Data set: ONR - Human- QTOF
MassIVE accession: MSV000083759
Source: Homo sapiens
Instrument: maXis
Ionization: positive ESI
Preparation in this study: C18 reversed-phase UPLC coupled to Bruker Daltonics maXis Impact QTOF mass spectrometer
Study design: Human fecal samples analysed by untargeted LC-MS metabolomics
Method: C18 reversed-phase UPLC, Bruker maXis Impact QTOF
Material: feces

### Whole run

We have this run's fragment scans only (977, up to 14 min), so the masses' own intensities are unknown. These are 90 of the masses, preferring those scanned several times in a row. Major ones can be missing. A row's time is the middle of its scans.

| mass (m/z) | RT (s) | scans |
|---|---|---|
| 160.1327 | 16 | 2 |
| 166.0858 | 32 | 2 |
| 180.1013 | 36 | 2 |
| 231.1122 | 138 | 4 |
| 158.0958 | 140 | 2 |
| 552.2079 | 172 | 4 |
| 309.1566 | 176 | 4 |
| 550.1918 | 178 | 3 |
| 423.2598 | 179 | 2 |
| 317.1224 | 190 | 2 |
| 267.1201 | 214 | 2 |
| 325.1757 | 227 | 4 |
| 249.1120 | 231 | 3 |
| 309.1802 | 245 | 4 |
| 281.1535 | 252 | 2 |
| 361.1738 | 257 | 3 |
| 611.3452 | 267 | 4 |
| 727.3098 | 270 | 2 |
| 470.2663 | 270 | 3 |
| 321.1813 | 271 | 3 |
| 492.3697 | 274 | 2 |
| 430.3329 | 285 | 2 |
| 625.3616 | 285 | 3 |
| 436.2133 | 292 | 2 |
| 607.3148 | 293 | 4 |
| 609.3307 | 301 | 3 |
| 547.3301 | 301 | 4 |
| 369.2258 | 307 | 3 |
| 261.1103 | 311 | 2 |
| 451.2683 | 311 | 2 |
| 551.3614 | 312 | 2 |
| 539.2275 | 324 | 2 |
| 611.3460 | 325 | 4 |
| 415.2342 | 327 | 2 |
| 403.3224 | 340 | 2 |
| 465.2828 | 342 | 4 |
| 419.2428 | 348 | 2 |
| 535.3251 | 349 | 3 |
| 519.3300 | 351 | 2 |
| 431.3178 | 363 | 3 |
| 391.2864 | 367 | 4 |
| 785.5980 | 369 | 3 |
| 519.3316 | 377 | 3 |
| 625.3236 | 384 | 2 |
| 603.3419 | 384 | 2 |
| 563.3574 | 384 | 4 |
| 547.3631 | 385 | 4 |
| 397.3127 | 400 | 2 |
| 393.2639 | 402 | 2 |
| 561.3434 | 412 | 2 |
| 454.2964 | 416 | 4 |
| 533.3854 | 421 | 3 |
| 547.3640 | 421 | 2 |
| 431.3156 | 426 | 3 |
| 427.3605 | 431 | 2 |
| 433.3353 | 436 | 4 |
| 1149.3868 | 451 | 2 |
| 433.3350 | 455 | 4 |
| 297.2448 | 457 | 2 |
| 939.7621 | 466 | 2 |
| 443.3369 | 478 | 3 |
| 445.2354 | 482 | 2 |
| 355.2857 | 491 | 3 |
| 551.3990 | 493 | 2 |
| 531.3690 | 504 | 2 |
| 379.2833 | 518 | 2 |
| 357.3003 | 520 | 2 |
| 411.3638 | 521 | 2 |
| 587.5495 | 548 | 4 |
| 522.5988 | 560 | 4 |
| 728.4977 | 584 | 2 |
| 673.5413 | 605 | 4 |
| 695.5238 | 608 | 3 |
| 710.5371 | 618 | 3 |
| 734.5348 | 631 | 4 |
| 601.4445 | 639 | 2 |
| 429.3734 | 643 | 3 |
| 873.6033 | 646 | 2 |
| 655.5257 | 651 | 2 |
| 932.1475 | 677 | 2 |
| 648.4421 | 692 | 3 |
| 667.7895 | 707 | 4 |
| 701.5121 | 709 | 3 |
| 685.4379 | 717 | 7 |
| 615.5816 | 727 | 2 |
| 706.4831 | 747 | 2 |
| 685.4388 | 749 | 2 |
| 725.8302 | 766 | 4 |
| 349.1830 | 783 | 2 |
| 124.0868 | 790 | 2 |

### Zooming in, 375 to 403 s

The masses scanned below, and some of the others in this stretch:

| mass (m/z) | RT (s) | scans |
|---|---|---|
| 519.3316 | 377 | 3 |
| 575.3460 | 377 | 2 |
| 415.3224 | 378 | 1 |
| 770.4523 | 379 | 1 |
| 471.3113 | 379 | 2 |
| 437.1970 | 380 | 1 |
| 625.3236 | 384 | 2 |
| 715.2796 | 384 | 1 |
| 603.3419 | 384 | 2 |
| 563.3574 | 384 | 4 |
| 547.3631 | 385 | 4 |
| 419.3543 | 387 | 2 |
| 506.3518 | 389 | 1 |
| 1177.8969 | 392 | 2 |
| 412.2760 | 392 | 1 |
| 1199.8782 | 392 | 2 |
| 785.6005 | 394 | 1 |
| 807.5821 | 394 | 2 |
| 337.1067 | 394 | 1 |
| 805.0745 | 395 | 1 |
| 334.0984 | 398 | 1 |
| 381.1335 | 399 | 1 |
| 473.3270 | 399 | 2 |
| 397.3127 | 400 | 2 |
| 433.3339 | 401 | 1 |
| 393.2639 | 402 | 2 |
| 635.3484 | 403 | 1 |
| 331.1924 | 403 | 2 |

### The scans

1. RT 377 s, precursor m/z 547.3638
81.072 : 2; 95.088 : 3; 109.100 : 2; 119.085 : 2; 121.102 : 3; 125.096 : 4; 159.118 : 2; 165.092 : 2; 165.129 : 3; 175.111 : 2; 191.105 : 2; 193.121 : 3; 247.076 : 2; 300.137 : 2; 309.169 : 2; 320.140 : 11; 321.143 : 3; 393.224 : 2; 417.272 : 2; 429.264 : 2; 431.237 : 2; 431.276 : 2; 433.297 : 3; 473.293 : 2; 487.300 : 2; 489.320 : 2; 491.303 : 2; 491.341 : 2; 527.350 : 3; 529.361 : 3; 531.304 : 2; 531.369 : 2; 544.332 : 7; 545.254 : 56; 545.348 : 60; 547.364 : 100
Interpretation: Ion formula probably C30H52NaO7+. A better scan would help confirm this.

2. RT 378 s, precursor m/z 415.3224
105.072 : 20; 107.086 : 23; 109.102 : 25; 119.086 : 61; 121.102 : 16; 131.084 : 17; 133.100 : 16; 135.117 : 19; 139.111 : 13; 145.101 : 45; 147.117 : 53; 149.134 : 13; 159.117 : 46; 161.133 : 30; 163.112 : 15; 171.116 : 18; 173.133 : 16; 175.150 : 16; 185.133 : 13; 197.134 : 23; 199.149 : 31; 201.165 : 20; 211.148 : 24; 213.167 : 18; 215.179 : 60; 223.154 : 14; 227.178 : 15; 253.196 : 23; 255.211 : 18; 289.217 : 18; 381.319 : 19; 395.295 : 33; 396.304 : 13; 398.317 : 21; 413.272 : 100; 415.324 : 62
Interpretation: Ion formula C27H43O3+; adduct and structure open. Estimated probability 0.98.
Peak formulas, by exact mass:
415.324 C27H43O3+ precursor
289.217 C19H29O2+
255.211 C19H27+
253.196 C19H25+
227.178 C17H23+
215.179 C16H23+
213.167 C16H21+
211.148 C16H19+
201.165 C15H21+
199.149 C15H19+
197.134 C15H17+
185.133 C14H17+
175.150 C13H19+
173.133 C13H17+
171.116 C13H15+
163.112 C11H15O+
161.133 C12H17+
159.117 C12H15+
149.134 C11H17+
147.117 C11H15+
145.101 C11H13+
139.111 C9H15O+
135.117 C10H15+
131.084 C10H11+
121.102 C9H13+
119.086 C9H11+
109.102 C8H13+
107.086 C8H11+
105.072 C8H9+

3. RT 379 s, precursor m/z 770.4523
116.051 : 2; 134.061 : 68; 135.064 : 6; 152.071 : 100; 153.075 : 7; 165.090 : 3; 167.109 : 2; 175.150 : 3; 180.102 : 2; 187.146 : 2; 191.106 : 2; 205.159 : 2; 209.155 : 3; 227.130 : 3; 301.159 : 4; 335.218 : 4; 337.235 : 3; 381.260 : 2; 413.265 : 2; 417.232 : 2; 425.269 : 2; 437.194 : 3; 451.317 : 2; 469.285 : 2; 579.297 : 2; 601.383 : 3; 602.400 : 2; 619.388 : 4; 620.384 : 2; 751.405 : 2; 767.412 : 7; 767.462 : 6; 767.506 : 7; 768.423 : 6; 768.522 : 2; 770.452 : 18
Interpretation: Ion formula probably C43H64NO11+. Estimated probability 0.50.
Peak formulas, by exact mass:
770.452 C43H64NO11+ precursor
619.388 C35H55O9+
152.071 C8H10NO2+
134.061 C8H8NO+
Ranked candidates for C43H63NO11 [M+H]+:
CNc1ccccc1C(=O)OC1CC2(C)C(O)CC3(C)C4(C)CCC5C(C)(CO)C(OC6OCC(O)C(O)C6O)CCC5(C)C4CC4OC43C2CC1(C)C=O (45%)
not listed (55%)

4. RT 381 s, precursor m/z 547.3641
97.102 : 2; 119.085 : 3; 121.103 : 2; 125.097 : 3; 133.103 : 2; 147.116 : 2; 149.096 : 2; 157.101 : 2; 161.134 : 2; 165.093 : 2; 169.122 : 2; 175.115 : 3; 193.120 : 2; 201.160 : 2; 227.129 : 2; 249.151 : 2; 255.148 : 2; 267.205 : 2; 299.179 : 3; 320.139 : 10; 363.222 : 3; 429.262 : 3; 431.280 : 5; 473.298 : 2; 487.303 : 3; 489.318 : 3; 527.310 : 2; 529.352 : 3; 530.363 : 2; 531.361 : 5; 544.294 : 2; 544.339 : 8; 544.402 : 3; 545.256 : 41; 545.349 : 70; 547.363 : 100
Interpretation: Ion formula probably C30H52NaO7+. A better scan would help confirm this.

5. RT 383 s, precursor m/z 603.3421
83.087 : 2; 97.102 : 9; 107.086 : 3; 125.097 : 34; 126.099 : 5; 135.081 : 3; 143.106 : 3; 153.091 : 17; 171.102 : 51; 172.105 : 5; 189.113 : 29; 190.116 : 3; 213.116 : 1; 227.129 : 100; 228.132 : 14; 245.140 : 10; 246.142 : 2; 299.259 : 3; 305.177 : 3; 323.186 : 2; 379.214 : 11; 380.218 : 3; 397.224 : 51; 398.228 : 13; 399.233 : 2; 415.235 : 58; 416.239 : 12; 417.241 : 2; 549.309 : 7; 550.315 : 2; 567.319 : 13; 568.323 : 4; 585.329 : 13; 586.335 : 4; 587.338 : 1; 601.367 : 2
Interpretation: Ion formula probably C30H51O12+.
Peak formulas, by exact mass:
585.329 C30H49O11+
567.319 C30H47O10+
549.309 C30H45O9+
415.235 C21H35O8+
397.224 C21H33O7+
379.214 C21H31O6+
245.140 C12H21O5+
227.129 C12H19O4+
189.113 C9H17O4+
171.102 C9H15O3+
153.091 C9H13O2+
125.097 C8H13O+
97.102 C7H13+

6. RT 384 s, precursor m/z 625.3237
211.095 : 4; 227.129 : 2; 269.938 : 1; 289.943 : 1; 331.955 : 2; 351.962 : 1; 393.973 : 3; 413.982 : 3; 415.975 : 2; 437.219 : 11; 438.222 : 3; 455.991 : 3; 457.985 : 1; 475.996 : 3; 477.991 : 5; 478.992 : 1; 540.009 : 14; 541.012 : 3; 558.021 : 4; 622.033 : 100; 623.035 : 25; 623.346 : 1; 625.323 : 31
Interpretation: Ion formula probably C30H50NaO12+. A better scan would help confirm this. Much of the strong signal is not assigned to this ion.

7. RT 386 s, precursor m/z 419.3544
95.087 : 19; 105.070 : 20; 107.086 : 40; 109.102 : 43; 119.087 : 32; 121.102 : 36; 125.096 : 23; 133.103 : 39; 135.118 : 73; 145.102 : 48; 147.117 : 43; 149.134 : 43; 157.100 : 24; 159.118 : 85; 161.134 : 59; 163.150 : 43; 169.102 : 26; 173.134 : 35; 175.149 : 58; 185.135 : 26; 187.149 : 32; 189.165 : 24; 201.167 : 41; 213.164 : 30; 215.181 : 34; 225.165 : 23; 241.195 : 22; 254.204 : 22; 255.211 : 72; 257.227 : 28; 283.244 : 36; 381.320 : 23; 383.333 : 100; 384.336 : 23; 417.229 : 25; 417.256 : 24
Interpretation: Ion formula C27H47O3+; adduct and structure open. Estimated probability 0.99. Class: Steroids and steroid derivatives.
Peak formulas, by exact mass:
383.333 C27H43O+
257.227 C19H29+
225.165 C17H21+
215.181 C16H23+
213.164 C16H21+
201.167 C15H21+
189.165 C14H21+
187.149 C14H19+
185.135 C14H17+
175.149 C13H19+
173.134 C13H17+
169.102 C13H13+
163.150 C12H19+
161.134 C12H17+
159.118 C12H15+
157.100 C12H13+
149.134 C11H17+
147.117 C11H15+
145.102 C11H13+
135.118 C10H15+
133.103 C10H13+
125.096 C8H13O+
121.102 C9H13+
119.087 C9H11+
109.102 C8H13+
107.086 C8H11+
105.070 C8H9+
95.087 C7H11+

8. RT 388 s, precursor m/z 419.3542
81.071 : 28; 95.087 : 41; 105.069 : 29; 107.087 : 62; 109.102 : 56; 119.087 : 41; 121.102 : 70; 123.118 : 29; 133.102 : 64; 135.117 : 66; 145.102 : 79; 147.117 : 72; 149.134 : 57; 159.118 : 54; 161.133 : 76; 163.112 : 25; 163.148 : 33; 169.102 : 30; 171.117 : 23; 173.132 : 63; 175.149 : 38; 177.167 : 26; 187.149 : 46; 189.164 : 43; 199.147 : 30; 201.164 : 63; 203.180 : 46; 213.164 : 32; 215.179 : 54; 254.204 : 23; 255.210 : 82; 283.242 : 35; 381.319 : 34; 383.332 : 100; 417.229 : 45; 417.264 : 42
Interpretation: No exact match. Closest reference: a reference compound, CC(CCC(O)C(C)C(=O)O)C1CCC2C3C(O)CC4CC(O)CCC4(C)C3CCC12C ([M+H-H2O]+ 433.3312), shifted by -13.9793 (+H2 -O). (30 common, 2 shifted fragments) Ion formula C27H47O3+. The link is tentative.
Peak formulas, by exact mass:
383.332 C27H43O+
215.179 C16H23+
213.164 C16H21+
203.180 C15H23+
201.164 C15H21+
199.147 C15H19+
189.164 C14H21+
187.149 C14H19+
175.149 C13H19+
173.132 C13H17+
163.148 C12H19+
161.133 C12H17+
159.118 C12H15+
149.134 C11H17+
147.117 C11H15+
145.102 C11H13+
135.117 C10H15+
133.102 C10H13+
123.118 C9H15+
121.102 C9H13+
119.087 C9H11+
109.102 C8H13+
107.087 C8H11+
105.069 C8H9+
95.087 C7H11+

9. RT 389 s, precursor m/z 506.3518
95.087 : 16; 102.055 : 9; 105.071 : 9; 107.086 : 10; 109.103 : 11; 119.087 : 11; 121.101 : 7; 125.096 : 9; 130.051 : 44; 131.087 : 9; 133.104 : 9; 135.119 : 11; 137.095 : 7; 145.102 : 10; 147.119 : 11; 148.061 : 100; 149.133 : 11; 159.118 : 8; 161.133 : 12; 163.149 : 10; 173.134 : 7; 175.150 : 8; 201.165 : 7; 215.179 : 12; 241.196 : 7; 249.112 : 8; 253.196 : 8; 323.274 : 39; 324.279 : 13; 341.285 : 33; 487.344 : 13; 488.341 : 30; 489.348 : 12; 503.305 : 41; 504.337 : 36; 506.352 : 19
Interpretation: C29H48NO6+; most likely C29H47NO6 as [M+H]+. No structure assigned. Estimated probability 0.76.
Peak formulas, by exact mass:
506.352 C29H48NO6+ precursor
488.341 C29H46NO5+
341.285 C24H37O+
323.274 C24H35+
253.196 C19H25+
249.112 C14H17O4+
241.196 C18H25+
215.179 C16H23+
201.165 C15H21+
175.150 C13H19+
173.134 C13H17+
163.149 C12H19+
161.133 C12H17+
159.118 C12H15+
149.133 C11H17+
148.061 C5H10NO4+
147.119 C11H15+
145.102 C11H13+
137.095 C9H13O+
135.119 C10H15+
131.087 C10H11+
130.051 C5H8NO3+
125.096 C8H13O+
121.101 C9H13+
119.087 C9H11+
109.103 C8H13+
107.086 C8H11+
105.071 C8H9+
102.055 C4H8NO2+
95.087 C7H11+
Ranked candidates for C29H47NO6 [M+H]+:
glutamylolithocholic acid, CC(CCC(=O)NC(CCC(=O)O)C(=O)O)C1CCC2C3CCC4CC(O)CCC4(C)C3CCC12C (44%)
CC(CCC(=O)O)C1CCC2C3CCC4CC(OC(=O)CCC(N)C(=O)O)CCC4(C)C3CCC12C (3%)
not listed (53%)

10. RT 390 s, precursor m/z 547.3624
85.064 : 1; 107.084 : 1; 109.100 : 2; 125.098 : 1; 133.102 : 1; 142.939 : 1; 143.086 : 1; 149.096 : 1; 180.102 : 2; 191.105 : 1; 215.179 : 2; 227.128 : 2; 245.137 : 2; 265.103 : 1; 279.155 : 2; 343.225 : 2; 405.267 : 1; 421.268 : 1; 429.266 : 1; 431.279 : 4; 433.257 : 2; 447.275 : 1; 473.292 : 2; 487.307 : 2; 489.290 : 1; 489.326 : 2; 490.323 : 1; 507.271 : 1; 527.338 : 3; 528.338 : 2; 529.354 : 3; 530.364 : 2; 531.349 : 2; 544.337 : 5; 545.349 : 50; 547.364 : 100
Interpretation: Ion formula probably C30H52NaO7+. A better scan would help confirm this.

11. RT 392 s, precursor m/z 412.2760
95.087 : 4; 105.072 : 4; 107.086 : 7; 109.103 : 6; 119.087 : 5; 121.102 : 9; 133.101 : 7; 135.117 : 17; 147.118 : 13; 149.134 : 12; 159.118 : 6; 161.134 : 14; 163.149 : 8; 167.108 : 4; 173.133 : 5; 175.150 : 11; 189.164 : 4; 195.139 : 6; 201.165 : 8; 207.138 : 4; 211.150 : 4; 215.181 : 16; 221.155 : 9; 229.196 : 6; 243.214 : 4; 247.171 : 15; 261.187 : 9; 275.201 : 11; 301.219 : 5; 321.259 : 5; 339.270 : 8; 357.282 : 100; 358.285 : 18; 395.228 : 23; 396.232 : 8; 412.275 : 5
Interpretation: Low-mass fragments fit 149.134 C11H17+, 109.103 C8H13+.

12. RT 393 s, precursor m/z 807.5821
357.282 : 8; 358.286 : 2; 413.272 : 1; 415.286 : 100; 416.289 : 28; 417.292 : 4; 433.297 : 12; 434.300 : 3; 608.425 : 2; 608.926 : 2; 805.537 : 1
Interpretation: Ion formula C48H80NaO8+; adduct and structure open. Estimated probability 1.00. Class: Steroids and steroid derivatives.
Peak formulas, by exact mass:
357.282 C24H37O2+

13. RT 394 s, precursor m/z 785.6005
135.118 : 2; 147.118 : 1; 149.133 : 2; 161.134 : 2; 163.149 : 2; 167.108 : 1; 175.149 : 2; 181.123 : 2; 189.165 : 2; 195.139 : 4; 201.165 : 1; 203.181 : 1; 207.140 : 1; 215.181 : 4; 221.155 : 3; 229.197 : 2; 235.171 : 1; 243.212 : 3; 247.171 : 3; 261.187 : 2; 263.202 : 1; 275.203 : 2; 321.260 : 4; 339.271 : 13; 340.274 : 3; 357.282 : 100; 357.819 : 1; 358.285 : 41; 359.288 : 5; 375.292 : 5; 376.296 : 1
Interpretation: Ion formula C48H81O8+; adduct and structure open. Estimated probability 1.00. Class: Steroids and steroid derivatives.
Peak formulas, by exact mass:
375.292 C24H39O3+
357.282 C24H37O2+
339.271 C24H35O+
215.181 C16H23+

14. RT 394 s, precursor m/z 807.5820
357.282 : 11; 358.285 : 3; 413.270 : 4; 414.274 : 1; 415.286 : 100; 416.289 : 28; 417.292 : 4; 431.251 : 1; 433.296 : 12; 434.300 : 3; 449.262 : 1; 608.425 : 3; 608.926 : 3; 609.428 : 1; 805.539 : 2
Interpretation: Ion formula C48H80NaO8+; adduct and structure open. Estimated probability 1.00. Class: Steroids and steroid derivatives.
Peak formulas, by exact mass:
357.282 C24H37O2+

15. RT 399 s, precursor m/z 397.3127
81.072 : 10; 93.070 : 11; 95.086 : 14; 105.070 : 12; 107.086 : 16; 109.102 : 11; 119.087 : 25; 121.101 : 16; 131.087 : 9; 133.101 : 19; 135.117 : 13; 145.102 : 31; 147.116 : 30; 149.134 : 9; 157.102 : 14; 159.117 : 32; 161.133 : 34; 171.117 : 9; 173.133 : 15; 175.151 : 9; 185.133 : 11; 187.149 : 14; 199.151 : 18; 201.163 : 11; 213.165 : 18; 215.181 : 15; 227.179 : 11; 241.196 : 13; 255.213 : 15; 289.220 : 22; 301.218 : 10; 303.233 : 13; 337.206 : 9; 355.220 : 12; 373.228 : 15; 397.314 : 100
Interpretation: C27H41O2+; most likely C27H44O4 as [M+H-2H2O]+. No structure assigned. Estimated probability 0.77. Class: Steroids and steroid derivatives.
Peak formulas, by exact mass:
397.314 C27H41O2+ precursor
303.233 C20H31O2+
301.218 C20H29O2+
289.220 C19H29O2+
255.213 C19H27+
241.196 C18H25+
227.179 C17H23+
215.181 C16H23+
213.165 C16H21+
201.163 C15H21+
199.151 C15H19+
187.149 C14H19+
185.133 C14H17+
173.133 C13H17+
171.117 C13H15+
161.133 C12H17+
159.117 C12H15+
157.102 C12H13+
149.134 C11H17+
147.116 C11H15+
145.102 C11H13+
135.117 C10H15+
133.101 C10H13+
131.087 C10H11+
121.101 C9H13+
119.087 C9H11+
109.102 C8H13+
107.086 C8H11+
105.070 C8H9+
95.086 C7H11+
93.070 C7H9+
81.072 C6H9+

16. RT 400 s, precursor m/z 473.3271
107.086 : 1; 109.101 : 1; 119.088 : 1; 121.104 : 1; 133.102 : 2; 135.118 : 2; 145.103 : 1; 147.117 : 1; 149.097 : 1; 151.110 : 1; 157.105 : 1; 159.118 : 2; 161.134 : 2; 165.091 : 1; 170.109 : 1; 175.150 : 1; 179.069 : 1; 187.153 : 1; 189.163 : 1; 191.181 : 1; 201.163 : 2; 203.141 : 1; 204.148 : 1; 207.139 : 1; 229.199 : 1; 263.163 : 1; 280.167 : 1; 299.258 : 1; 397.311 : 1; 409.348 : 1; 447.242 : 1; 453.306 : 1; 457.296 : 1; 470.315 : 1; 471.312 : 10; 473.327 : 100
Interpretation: Ion formula probably C27H46NaO5+. A better scan would help confirm this. Estimated probability 0.82.
Peak formulas, by exact mass:
473.327 C27H46NaO5+ precursor
457.296 C26H42NaO5+
299.258 C18H35O3+
203.141 C12H20NaO+
191.181 C14H23+
175.150 C13H19+
165.091 C10H13O2+
161.134 C12H17+
159.118 C12H15+
149.097 C10H13O+
145.103 C11H13+
135.118 C10H15+
133.102 C10H13+
119.088 C9H11+
109.101 C8H13+
107.086 C8H11+

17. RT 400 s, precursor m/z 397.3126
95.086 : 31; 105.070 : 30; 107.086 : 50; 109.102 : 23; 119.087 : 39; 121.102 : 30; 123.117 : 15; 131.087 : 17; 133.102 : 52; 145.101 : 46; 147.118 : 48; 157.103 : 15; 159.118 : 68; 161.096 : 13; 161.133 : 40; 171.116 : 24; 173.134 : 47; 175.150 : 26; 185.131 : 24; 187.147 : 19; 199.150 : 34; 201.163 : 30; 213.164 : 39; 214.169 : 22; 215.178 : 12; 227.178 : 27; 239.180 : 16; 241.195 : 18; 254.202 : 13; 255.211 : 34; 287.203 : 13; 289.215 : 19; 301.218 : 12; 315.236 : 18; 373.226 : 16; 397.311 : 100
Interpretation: Ion formula C27H41O2+; adduct and structure open. Estimated probability 0.99. Class: Steroids and steroid derivatives.
Peak formulas, by exact mass:
397.311 C27H41O2+ precursor
315.236 C21H31O2+
301.218 C20H29O2+
289.215 C19H29O2+
287.203 C19H27O2+
255.211 C19H27+
241.195 C18H25+
239.180 C18H23+
227.178 C17H23+
215.178 C16H23+
213.164 C16H21+
201.163 C15H21+
199.150 C15H19+
187.147 C14H19+
185.131 C14H17+
175.150 C13H19+
173.134 C13H17+
171.116 C13H15+
161.133 C12H17+
161.096 C11H13O+
159.118 C12H15+
157.103 C12H13+
147.118 C11H15+
145.101 C11H13+
133.102 C10H13+
131.087 C10H11+
123.117 C9H15+
121.102 C9H13+
119.087 C9H11+
109.102 C8H13+
107.086 C8H11+
105.070 C8H9+
95.086 C7H11+

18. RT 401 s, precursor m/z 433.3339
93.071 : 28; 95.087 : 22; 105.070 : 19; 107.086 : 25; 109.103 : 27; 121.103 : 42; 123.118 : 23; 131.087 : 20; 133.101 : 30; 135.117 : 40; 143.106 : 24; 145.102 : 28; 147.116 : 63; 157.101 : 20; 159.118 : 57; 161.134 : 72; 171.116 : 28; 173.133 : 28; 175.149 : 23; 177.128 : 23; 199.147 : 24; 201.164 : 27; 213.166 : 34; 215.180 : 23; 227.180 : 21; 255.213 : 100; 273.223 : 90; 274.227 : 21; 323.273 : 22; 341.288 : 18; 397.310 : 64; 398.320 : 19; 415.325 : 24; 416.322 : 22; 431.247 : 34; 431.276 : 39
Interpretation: Comes out with scan 15, and the two masses fit one molecule, C27H44O4, as [M+H-2H2O]+ there and [M+H]+ here. That would make the ion C27H45O4+.
Peak formulas, by exact mass:
415.325 C27H43O3+
397.310 C27H41O2+
341.288 C24H37O+
323.273 C24H35+
273.223 C19H29O+
255.213 C19H27+
227.180 C17H23+
215.180 C16H23+
213.166 C16H21+
201.164 C15H21+
199.147 C15H19+
177.128 C12H17O+
175.149 C13H19+
173.133 C13H17+
171.116 C13H15+
161.134 C12H17+
159.118 C12H15+
157.101 C12H13+
147.116 C11H15+
145.102 C11H13+
143.106 C8H15O2+
135.117 C10H15+
133.101 C10H13+
131.087 C10H11+
123.118 C9H15+
121.103 C9H13+
109.103 C8H13+
107.086 C8H11+
105.070 C8H9+
95.087 C7H11+
93.071 C7H9+

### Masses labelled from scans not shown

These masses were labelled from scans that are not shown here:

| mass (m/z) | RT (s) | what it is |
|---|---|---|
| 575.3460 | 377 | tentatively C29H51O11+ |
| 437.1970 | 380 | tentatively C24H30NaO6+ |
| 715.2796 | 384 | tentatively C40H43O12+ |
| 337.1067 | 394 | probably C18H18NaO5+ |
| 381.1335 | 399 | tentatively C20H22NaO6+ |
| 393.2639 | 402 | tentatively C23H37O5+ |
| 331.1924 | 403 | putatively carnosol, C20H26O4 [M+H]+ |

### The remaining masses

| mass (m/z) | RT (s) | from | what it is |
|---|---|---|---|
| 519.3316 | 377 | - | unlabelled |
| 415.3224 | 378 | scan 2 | C27H43O3+ |
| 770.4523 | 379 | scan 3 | tentatively C43H64NO11+ |
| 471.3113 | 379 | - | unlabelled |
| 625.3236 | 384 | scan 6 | tentatively C30H50NaO12+ (the spectrum may be mixed) |
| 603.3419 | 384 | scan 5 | tentatively C30H51O12+ |
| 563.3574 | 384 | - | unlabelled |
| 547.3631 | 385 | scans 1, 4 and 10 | tentatively C30H52NaO7+ |
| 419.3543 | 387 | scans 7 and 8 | C27H47O3+ |
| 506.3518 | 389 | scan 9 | probably C29H47NO6 [M+H]+ |
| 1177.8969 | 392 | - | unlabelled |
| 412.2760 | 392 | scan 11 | unlabelled |
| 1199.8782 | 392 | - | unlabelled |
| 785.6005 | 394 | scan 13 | C48H81O8+ |
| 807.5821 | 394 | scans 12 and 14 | C48H80NaO8+ |
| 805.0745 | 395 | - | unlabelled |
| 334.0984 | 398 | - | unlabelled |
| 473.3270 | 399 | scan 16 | tentatively C27H46NaO5+ |
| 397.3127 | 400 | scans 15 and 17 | probably C27H44O4 [M+H-2H2O]+ |
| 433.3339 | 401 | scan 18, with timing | probably [M+H]+ of the molecule that gives 397.3127 (C27H44O4) |
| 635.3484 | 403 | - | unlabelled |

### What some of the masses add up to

- At 400 s, 2 masses probably come from one molecule, C27H44O4: 397.3127 [M+H-2H2O]+ and 433.3339 [M+H]+.